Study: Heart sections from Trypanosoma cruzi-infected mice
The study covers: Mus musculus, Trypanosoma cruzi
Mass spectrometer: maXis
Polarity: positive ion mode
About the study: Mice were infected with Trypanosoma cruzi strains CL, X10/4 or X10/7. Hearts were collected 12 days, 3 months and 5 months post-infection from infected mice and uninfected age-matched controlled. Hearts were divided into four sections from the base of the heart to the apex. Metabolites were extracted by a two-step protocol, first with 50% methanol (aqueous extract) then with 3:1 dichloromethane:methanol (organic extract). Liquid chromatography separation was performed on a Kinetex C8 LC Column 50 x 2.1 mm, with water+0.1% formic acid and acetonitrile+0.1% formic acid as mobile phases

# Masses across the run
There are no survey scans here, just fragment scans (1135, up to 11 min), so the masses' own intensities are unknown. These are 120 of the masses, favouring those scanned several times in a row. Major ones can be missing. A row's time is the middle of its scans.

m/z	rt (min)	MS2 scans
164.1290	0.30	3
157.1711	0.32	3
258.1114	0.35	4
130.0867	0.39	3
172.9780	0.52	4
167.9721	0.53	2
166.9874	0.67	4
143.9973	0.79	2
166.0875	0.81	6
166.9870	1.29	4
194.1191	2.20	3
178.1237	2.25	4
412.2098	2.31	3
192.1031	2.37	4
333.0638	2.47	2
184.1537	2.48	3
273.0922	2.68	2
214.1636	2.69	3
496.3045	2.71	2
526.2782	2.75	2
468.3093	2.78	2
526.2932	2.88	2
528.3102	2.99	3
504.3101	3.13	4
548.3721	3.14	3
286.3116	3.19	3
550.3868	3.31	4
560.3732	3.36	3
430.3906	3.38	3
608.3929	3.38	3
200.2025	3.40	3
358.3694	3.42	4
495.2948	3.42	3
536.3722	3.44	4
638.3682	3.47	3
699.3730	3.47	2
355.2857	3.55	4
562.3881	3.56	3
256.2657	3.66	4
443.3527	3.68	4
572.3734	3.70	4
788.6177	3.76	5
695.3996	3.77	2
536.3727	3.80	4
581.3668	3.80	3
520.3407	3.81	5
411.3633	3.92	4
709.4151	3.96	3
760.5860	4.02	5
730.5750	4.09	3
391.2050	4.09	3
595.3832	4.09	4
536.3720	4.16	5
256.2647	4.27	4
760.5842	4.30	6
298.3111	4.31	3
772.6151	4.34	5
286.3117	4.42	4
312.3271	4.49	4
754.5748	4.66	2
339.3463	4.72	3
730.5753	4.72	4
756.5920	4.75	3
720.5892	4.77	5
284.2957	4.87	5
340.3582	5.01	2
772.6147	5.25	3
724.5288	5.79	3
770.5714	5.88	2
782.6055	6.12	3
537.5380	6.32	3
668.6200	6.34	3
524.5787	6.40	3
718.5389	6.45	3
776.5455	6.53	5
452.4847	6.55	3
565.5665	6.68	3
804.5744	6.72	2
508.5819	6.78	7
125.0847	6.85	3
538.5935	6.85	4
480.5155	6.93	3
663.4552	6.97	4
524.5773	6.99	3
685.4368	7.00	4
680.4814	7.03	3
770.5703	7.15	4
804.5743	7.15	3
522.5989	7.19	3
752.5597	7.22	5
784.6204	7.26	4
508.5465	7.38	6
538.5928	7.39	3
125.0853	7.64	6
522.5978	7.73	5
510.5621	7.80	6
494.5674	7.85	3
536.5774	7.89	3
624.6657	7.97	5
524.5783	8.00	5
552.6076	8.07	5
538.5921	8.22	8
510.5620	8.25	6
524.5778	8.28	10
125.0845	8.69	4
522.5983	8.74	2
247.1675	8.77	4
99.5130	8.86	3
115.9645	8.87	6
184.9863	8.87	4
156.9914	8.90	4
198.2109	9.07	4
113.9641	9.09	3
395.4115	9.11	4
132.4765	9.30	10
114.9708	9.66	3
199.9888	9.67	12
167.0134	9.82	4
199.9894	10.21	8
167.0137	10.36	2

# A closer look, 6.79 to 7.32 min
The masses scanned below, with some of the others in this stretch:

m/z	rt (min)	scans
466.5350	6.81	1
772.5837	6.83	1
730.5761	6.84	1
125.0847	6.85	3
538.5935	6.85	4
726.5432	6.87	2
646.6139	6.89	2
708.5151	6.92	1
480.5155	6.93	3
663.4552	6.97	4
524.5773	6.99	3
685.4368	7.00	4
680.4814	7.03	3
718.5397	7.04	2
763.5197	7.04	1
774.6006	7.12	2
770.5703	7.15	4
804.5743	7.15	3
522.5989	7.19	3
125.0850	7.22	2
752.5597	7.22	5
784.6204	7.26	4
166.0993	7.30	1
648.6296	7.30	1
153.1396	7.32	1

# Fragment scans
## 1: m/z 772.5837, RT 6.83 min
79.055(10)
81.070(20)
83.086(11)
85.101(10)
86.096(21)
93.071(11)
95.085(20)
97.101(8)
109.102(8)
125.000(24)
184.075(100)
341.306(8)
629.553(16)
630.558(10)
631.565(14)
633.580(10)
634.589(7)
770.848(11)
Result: Tentative composition C43H83NO8P+. Class: Glycerophospholipids.
Peaks:
- 631.565 C41H75O4+
- 630.558 C37H77NO4P+
- 629.553 C41H73O4+
- 341.306 C21H41O3+
- 109.102 C8H13+
- 97.101 C7H13+
- 95.085 C7H11+
- 93.071 C7H9+
- 86.096 C5H12N+
- 85.101 C6H13+
- 83.086 C6H11+
- 81.070 C6H9+
- 79.055 C6H7+

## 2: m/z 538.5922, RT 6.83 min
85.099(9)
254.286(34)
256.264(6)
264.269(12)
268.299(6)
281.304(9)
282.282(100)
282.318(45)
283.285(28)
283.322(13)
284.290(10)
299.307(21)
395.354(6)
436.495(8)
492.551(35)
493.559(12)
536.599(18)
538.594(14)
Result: Tentative composition C36H76NO+.

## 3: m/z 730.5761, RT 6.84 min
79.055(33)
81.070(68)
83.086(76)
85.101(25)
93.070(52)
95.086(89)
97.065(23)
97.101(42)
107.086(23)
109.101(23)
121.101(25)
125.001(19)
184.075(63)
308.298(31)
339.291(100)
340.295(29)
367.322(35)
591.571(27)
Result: The ion is C41H81NO7P+. Class: Glycerophospholipids.
Peaks:
- 367.322 C23H43O3+
- 339.291 C21H39O3+
- 308.298 C20H38NO+
- 121.101 C9H13+
- 109.101 C8H13+
- 107.086 C8H11+
- 97.101 C7H13+
- 97.065 C6H9O+
- 95.086 C7H11+
- 93.070 C7H9+
- 85.101 C6H13+
- 83.086 C6H11+
- 81.070 C6H9+
- 79.055 C6H7+

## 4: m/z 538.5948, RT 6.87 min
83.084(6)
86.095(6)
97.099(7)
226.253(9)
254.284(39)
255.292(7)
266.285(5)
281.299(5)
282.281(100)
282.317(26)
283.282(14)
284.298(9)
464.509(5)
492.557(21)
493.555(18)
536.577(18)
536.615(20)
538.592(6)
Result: Tentative composition C36H76NO+.

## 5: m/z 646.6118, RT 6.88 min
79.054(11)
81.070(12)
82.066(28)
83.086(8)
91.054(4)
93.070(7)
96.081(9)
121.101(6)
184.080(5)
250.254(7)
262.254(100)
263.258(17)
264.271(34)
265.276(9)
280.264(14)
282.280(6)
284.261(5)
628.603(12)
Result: Level 3: Cer 42:3;O2 | C42H79NO3 | [M+H]+. Only the total of carbons and double bonds is known.
Peaks:
- 628.603 C42H78NO2+
- 284.261 C17H34NO2+
- 282.280 C18H36NO+
- 280.264 C18H34NO+
- 264.271 C18H34N+
- 262.254 C18H32N+
- 250.254 C17H32N+
- 121.101 C9H13+
- 96.081 C6H10N+
- 93.070 C7H9+
- 91.054 C7H7+
- 83.086 C6H11+
- 82.066 C5H8N+
- 81.070 C6H9+
- 79.054 C6H7+

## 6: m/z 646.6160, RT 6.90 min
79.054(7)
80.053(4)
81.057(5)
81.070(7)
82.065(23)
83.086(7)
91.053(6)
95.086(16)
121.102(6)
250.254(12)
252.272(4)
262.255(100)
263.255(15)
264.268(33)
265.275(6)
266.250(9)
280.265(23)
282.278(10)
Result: Fragments are those of a ceramide. Mass fits Cer 42:3;O2, C42H79NO3, as [M+H]+.
Peaks:
- 282.278 C18H36NO+
- 280.265 C18H34NO+
- 266.250 C17H32NO+
- 264.268 C18H34N+
- 262.255 C18H32N+
- 252.272 C17H34N+
- 250.254 C17H32N+
- 121.102 C9H13+
- 95.086 C7H11+
- 91.053 C7H7+
- 83.086 C6H11+
- 82.065 C5H8N+
- 81.070 C6H9+
- 79.054 C6H7+

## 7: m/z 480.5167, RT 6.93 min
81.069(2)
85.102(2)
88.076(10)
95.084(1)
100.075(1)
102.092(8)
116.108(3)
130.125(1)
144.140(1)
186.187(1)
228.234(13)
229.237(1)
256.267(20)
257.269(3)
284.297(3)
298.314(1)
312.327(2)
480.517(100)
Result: The ion is C32H66NO+. Class: Fatty Acyls.
Peaks:
- 480.517 precursor
- 312.327 C20H42NO+
- 298.314 C19H40NO+
- 284.297 C18H38NO+
- 228.234 C14H30NO+
- 186.187 C11H24NO+
- 144.140 C8H18NO+
- 116.108 C6H14NO+
- 102.092 C5H12NO+
- 100.075 C5H10NO+
- 88.076 C4H10NO+
- 85.102 C6H13+
- 81.069 C6H9+

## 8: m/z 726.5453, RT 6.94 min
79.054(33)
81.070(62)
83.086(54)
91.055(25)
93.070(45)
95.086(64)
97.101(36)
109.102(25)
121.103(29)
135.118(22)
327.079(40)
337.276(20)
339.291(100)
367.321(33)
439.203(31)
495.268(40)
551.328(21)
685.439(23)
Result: A weak lead: PE 36:2, C41H78NO8P, [M+H-H2O]+.
Peaks:
- 367.321 C23H43O3+
- 339.291 C21H39O3+
- 337.276 C21H37O3+
- 135.118 C10H15+
- 121.103 C9H13+
- 109.102 C8H13+
- 97.101 C7H13+
- 95.086 C7H11+
- 93.070 C7H9+
- 91.055 C7H7+
- 83.086 C6H11+
- 81.070 C6H9+
- 79.054 C6H7+

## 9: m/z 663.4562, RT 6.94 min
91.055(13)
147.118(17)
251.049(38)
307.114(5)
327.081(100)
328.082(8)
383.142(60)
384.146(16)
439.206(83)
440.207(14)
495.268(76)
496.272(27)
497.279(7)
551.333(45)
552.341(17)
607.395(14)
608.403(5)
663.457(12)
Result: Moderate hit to Tris(2,4-di-tert-butylphenyl)phosphate, c1cc(C(C)(C)C)cc(C(C)(C)C)c1OP(=O)(Oc1ccc(C(C)(C)C)cc1C(C)(C)C)Oc1ccc(C(C)(C)C)cc1C(C)(C)C; C42H63O4P as [M+H]+. The formula is firmer than the structure.
Peaks:
- 663.457 precursor
- 607.395 C38H56O4P+
- 551.333 C34H48O4P+
- 497.279 C30H42O4P+
- 495.268 C30H40O4P+
- 439.206 C26H32O4P+
- 383.142 C22H24O4P+

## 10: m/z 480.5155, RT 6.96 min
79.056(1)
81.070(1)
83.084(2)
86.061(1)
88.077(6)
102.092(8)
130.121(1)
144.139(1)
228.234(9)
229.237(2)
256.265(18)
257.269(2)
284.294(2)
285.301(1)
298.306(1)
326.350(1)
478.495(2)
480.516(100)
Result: Likely formula C32H65NO ([M+H]+, ion C32H66NO+). Class: Fatty Acyls.
Peaks:
- 480.516 precursor
- 284.294 C18H38NO+
- 256.265 C16H34NO+
- 228.234 C14H30NO+
- 144.139 C8H18NO+
- 130.121 C7H16NO+
- 102.092 C5H12NO+
- 88.077 C4H10NO+
- 86.061 C4H8NO+
- 83.084 C6H11+
- 81.070 C6H9+
- 79.056 C6H7+

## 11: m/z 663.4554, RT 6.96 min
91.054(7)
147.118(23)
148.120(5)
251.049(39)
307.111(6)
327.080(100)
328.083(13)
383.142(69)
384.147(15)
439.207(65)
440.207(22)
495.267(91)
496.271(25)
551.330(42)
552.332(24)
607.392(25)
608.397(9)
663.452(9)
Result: [M+H]+ of C42H63O4P. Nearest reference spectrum Tris(2,4-di-tert-butylphenyl)phosphate, CC(C)(C)c1ccc(OP(=O)(Oc2ccc(C(C)(C)C)cc2C(C)(C)C)Oc2ccc(C(C)(C)C)cc2C(C)(C)C)c(C(C)(C)C)c1; the fit is partial, so an isomer is as likely.
Peaks:
- 663.452 precursor
- 607.392 C38H56O4P+
- 551.330 C34H48O4P+
- 495.267 C30H40O4P+
- 439.207 C26H32O4P+
- 383.142 C22H24O4P+

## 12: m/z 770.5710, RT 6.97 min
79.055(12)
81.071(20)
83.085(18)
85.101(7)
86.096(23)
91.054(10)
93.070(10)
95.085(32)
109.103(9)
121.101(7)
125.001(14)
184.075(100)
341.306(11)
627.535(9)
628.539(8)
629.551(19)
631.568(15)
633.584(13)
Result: Tentative composition C43H81NO8P+. Class: Glycerophospholipids.
Peaks:
- 633.584 C41H77O4+
- 631.568 C41H75O4+
- 629.551 C41H73O4+
- 628.539 C37H75NO4P+
- 341.306 C21H41O3+
- 121.101 C9H13+
- 95.085 C7H11+
- 93.070 C7H9+
- 91.054 C7H7+
- 86.096 C5H12N+
- 85.101 C6H13+
- 83.085 C6H11+
- 81.071 C6H9+
- 79.055 C6H7+

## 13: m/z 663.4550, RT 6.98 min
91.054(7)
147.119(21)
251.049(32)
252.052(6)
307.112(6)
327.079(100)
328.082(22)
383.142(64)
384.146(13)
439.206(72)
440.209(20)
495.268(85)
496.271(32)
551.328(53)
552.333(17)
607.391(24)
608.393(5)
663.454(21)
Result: [M+H]+ of C42H63O4P. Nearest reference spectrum Tris(2,4-di-tert-butylphenyl)phosphate, CC(C)(C)c1ccc(OP(=O)(Oc2ccc(C(C)(C)C)cc2C(C)(C)C)Oc2ccc(C(C)(C)C)cc2C(C)(C)C)c(C(C)(C)C)c1; the fit is partial, so an isomer is as likely.
Peaks:
- 663.454 precursor
- 607.391 C38H56O4P+
- 551.328 C34H48O4P+
- 495.268 C30H40O4P+
- 439.206 C26H32O4P+
- 383.142 C22H24O4P+

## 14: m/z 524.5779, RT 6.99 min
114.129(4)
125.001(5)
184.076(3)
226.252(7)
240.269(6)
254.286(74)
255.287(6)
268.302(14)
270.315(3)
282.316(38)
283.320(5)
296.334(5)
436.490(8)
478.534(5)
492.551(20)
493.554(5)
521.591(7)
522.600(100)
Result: The ion is C35H74NO+.
Peaks:
- 492.551 C34H70N+
- 478.534 C33H68N+
- 436.490 C30H62N+
- 296.334 C20H42N+
- 282.316 C19H40N+
- 268.302 C18H38N+
- 254.286 C17H36N+
- 240.269 C16H34N+
- 226.252 C15H32N+

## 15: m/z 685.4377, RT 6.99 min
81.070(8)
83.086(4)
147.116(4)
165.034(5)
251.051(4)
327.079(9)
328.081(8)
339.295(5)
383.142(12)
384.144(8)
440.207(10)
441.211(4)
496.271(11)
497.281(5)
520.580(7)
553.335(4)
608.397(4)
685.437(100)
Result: Appears at about the same time as scan 9, and the two masses fit one molecule, C42H63O4P, as [M+H]+ there and [M+Na]+ here. Likely Tris(2,4-di-tert-butylphenyl)phosphate, CC(C)(C)c1ccc(OP(=O)(Oc2ccc(C(C)(C)C)cc2C(C)(C)C)Oc2ccc(C(C)(C)C)cc2C(C)(C)C)c(C(C)(C)C)c1 (C42H63O4P, [M+Na]+). Class: Organic phosphoric acids and derivatives. This ion alone may not settle the call.
Peaks:
- 685.437 precursor
- 83.086 C6H11+

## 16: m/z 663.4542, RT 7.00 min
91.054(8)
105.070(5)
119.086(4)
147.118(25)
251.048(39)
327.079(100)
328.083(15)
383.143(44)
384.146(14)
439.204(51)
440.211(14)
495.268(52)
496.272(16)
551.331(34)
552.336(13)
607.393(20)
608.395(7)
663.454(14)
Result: Appears at about the same time as scan 15, and together they fit one molecule, C42H63O4P, as [M+Na]+ there and [M+H]+ here. C42H63O4P, [M+H]+: Tris(2,4-di-tert-butylphenyl)phosphate or an isomer (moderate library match). CC(C)(C)c1ccc(OP(=O)(Oc2ccc(C(C)(C)C)cc2C(C)(C)C)Oc2ccc(C(C)(C)C)cc2C(C)(C)C)c(C(C)(C)C)c1.
Peaks:
- 663.454 precursor
- 607.393 C38H56O4P+
- 551.331 C34H48O4P+
- 495.268 C30H40O4P+
- 439.204 C26H32O4P+
- 383.143 C22H24O4P+

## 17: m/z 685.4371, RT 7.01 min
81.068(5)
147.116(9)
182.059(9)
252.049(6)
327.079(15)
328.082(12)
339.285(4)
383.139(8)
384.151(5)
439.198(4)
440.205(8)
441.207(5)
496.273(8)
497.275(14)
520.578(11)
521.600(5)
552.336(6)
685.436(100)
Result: Appears at about the same time as scan 9, and the two masses fit one molecule, C42H63O4P, as [M+H]+ there and [M+Na]+ here. [M+Na]+ of C42H63O4P; a weak lead is Tris(2,4-di-tert-butylphenyl)phosphate, CC(C)(C)c1ccc(OP(=O)(Oc2ccc(C(C)(C)C)cc2C(C)(C)C)Oc2ccc(C(C)(C)C)cc2C(C)(C)C)c(C(C)(C)C)c1 or something close to it. This ion alone may not settle the call.
Peaks:
- 685.436 precursor
- 497.275 C28H43NaO4P+
- 439.198 C24H33NaO4P+

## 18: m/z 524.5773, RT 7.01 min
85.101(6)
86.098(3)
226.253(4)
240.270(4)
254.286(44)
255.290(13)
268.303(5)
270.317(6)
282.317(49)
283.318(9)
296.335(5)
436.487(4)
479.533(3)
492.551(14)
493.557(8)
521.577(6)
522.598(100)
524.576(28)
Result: The ion is C35H74NO+.

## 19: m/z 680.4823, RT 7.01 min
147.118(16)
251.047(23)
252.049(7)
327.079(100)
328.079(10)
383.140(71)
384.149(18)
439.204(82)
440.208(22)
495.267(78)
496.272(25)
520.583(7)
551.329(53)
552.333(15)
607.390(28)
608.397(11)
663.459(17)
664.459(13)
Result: Appears at about the same time as scan 15, and together they fit one molecule, C42H63O4P, as [M+Na]+ there and [M+NH4]+ here. Likely Tris(2,4-di-tert-butylphenyl)phosphate, CC(C)(C)c1ccc(OP(=O)(Oc2ccc(C(C)(C)C)cc2C(C)(C)C)Oc2ccc(C(C)(C)C)cc2C(C)(C)C)c(C(C)(C)C)c1 (C42H63O4P, [M+NH4]+). Class: Organic phosphoric acids and derivatives.
Structure candidates for C42H63O4P [M+NH4]+, most likely first:
- 70% Tris(2,4-di-tert-butylphenyl)phosphate, CC(C)(C)c1ccc(OP(=O)(Oc2ccc(C(C)(C)C)cc2C(C)(C)C)Oc2ccc(C(C)(C)C)cc2C(C)(C)C)c(C(C)(C)C)c1
- 30% none of these
Peaks:
- 663.459 C42H64O4P+
- 607.390 C38H56O4P+
- 551.329 C34H48O4P+
- 495.267 C30H40O4P+
- 439.204 C26H32O4P+
- 383.140 C22H24O4P+
- 147.118 C11H15+

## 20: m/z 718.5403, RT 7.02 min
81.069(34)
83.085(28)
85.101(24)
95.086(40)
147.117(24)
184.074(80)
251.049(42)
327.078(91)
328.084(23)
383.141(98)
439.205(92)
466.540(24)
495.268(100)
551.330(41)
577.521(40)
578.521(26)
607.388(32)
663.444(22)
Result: Tentative composition C39H77NO8P+. This scan alone may not settle the call.

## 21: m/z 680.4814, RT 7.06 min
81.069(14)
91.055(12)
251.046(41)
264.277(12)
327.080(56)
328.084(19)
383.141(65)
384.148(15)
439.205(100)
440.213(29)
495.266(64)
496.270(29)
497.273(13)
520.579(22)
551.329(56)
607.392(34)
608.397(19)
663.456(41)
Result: Elutes with scan 15, and together they fit one molecule, C42H63O4P, as [M+Na]+ there and [M+NH4]+ here. Likely Tris(2,4-di-tert-butylphenyl)phosphate, CC(C)(C)c1ccc(OP(=O)(Oc2ccc(C(C)(C)C)cc2C(C)(C)C)Oc2ccc(C(C)(C)C)cc2C(C)(C)C)c(C(C)(C)C)c1 (C42H63O4P, [M+NH4]+). Class: Organic phosphoric acids and derivatives.
Structure candidates for C42H63O4P [M+NH4]+, most likely first:
- 76% Tris(2,4-di-tert-butylphenyl)phosphate, CC(C)(C)c1ccc(OP(=O)(Oc2ccc(C(C)(C)C)cc2C(C)(C)C)Oc2ccc(C(C)(C)C)cc2C(C)(C)C)c(C(C)(C)C)c1
- 24% none of these
Peaks:
- 663.456 C42H64O4P+
- 607.392 C38H56O4P+
- 551.329 C34H48O4P+
- 495.266 C30H40O4P+
- 439.205 C26H32O4P+
- 383.141 C22H24O4P+
- 251.046 C12H12O4P+
- 91.055 C7H7+
- 81.069 C6H9+

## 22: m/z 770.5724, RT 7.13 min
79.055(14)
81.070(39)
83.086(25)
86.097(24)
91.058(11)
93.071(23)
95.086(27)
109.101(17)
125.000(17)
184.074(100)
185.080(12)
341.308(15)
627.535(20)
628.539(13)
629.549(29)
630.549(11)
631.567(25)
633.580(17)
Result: Tentative composition C43H81NO8P+. Class: Glycerophospholipids.
Peaks:
- 631.567 C41H75O4+
- 630.549 C40H72NO4+
- 629.549 C41H73O4+
- 628.539 C37H75NO4P+
- 627.535 C41H71O4+
- 109.101 C8H13+
- 95.086 C7H11+
- 93.071 C7H9+
- 86.097 C5H12N+
- 83.086 C6H11+
- 81.070 C6H9+
- 79.055 C6H7+

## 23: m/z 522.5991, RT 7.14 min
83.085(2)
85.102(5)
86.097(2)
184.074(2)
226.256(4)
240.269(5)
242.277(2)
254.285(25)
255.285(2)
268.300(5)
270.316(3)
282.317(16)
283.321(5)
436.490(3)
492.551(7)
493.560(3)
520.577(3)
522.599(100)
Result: Tentative composition C36H76N+. Class: Organonitrogen compounds.
Peaks:
- 522.599 precursor
- 492.551 C34H70N+
- 436.490 C30H62N+
- 282.317 C19H40N+
- 270.316 C18H40N+
- 268.300 C18H38N+
- 254.285 C17H36N+
- 240.269 C16H34N+
- 226.256 C15H32N+
- 86.097 C5H12N+
- 85.102 C6H13+
- 83.085 C6H11+

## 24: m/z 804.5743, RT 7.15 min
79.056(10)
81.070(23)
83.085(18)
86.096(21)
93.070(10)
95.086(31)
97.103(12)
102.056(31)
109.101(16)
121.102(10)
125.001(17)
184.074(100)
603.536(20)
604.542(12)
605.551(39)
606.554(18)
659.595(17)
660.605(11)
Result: Tentative composition C43H83NO10P+.
Structure candidates for C43H82NO10P [M+H]+, most likely first:
- 15% CCCCCCCCC=CCCCCCCCC(=O)OC(COC(=O)CCCCCCCCCCCCCCCCC)COP(=O)(O)OCCNCC(=O)O
- 85% none of these
Peaks:
- 605.551 C39H73O4+
- 603.536 C39H71O4+
- 121.102 C9H13+
- 109.101 C8H13+
- 102.056 C4H8NO2+
- 97.103 C7H13+
- 95.086 C7H11+
- 93.070 C7H9+
- 86.096 C5H12N+
- 83.085 C6H11+
- 81.070 C6H9+
- 79.056 C6H7+

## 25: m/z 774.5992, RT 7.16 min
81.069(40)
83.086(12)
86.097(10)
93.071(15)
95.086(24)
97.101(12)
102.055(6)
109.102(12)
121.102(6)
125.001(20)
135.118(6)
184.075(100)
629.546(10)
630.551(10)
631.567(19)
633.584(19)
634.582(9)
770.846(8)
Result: Tentative composition C43H85NO8P+. Class: Glycerophospholipids.
Peaks:
- 634.582 C40H76NO4+
- 633.584 C41H77O4+
- 631.567 C41H75O4+
- 135.118 C10H15+
- 121.102 C9H13+
- 109.102 C8H13+
- 102.055 C4H8NO2+
- 97.101 C7H13+
- 95.086 C7H11+
- 93.071 C7H9+
- 86.097 C5H12N+
- 83.086 C6H11+
- 81.069 C6H9+

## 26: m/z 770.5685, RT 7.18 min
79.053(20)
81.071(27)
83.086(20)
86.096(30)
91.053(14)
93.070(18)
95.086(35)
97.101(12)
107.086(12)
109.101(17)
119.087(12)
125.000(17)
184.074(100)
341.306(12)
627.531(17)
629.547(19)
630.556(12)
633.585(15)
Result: Tentative composition C43H81NO8P+. Class: Glycerophospholipids.
Peaks:
- 633.585 C41H77O4+
- 630.556 C37H77NO4P+
- 341.306 C21H41O3+
- 119.087 C9H11+
- 109.101 C8H13+
- 107.086 C8H11+
- 97.101 C7H13+
- 95.086 C7H11+
- 93.070 C7H9+
- 91.053 C7H7+
- 86.096 C5H12N+
- 83.086 C6H11+
- 81.071 C6H9+
- 79.053 C6H7+

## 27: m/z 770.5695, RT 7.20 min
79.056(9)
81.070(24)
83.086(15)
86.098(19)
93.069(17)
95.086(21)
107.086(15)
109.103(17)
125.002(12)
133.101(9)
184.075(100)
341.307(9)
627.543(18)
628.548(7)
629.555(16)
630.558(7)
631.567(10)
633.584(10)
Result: The ion is C43H81NO8P+. Class: Glycerophospholipids.
Peaks:
- 633.584 C41H77O4+
- 631.567 C41H75O4+
- 629.555 C41H73O4+
- 341.307 C21H41O3+
- 133.101 C10H13+
- 109.103 C8H13+
- 107.086 C8H11+
- 95.086 C7H11+
- 93.069 C7H9+
- 86.098 C5H12N+
- 83.086 C6H11+
- 81.070 C6H9+
- 79.056 C6H7+

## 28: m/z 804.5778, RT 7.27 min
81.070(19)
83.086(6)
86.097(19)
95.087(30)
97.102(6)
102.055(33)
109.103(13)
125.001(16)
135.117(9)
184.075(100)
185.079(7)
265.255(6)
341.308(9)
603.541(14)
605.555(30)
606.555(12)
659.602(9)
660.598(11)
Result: Tentative composition C43H83NO10P+.
Structure candidates for C43H82NO10P [M+H]+, most likely first:
- 15% CCCCCCCCC=CCCCCCCCC(=O)OC(COC(=O)CCCCCCCCCCCCCCCCC)COP(=O)(O)OCCNCC(=O)O
- 85% none of these
Peaks:
- 660.598 C42H78NO4+
- 605.555 C39H73O4+
- 603.541 C39H71O4+
- 265.255 C18H33O+
- 135.117 C10H15+
- 109.103 C8H13+
- 102.055 C4H8NO2+
- 97.102 C7H13+
- 95.087 C7H11+
- 86.097 C5H12N+
- 83.086 C6H11+
- 81.070 C6H9+

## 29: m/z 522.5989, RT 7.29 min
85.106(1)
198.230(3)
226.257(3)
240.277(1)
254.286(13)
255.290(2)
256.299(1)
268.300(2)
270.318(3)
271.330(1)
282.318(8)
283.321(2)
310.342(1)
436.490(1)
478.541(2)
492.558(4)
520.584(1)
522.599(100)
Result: Tentative composition C36H76N+.
Peaks:
- 522.599 precursor
- 436.490 C30H62N+
- 282.318 C19H40N+
- 270.318 C18H40N+
- 268.300 C18H38N+
- 256.299 C17H38N+
- 254.286 C17H36N+

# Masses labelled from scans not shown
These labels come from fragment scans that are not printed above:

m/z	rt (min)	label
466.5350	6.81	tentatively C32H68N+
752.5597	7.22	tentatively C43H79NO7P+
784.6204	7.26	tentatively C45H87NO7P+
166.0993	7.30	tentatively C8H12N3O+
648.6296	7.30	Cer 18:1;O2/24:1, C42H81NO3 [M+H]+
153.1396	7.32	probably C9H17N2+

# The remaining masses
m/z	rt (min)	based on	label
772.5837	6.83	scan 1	tentatively C43H83NO8P+
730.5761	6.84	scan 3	C41H81NO7P+
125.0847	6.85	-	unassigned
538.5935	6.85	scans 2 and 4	tentatively C36H76NO+
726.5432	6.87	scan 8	tentatively PE 36:2, C41H78NO8P [M+H-H2O]+
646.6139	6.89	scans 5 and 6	Cer 42:3;O2, C42H79NO3 [M+H]+
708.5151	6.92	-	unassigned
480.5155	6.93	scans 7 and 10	probably C32H65NO [M+H]+
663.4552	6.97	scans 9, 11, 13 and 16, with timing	probably [M+H]+ of the molecule that gives 680.4814 (likely Tris(2,4-di-tert-butylphenyl)phosphate), usually a lab contaminant
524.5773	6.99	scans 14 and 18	C35H74NO+
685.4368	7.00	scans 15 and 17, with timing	probably [M+Na]+ of the molecule that gives 680.4814 (likely Tris(2,4-di-tert-butylphenyl)phosphate), usually a lab contaminant
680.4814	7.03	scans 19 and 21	likely Tris(2,4-di-tert-butylphenyl)phosphate, C42H63O4P [M+NH4]+, usually a lab contaminant
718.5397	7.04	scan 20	tentatively C39H77NO8P+
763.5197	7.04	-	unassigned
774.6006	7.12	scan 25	tentatively C43H85NO8P+
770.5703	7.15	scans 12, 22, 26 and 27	tentatively C43H81NO8P+
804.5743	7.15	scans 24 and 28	tentatively C43H83NO10P+
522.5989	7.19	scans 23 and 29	tentatively C36H76N+
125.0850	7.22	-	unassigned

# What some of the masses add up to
- At 7.03 min, 3 masses probably come from one molecule, likely Tris(2,4-di-tert-butylphenyl)phosphate (C42H63O4P), usually a lab contaminant: 680.4814 [M+NH4]+, 663.4552 [M+H]+ and 685.4368 [M+Na]+.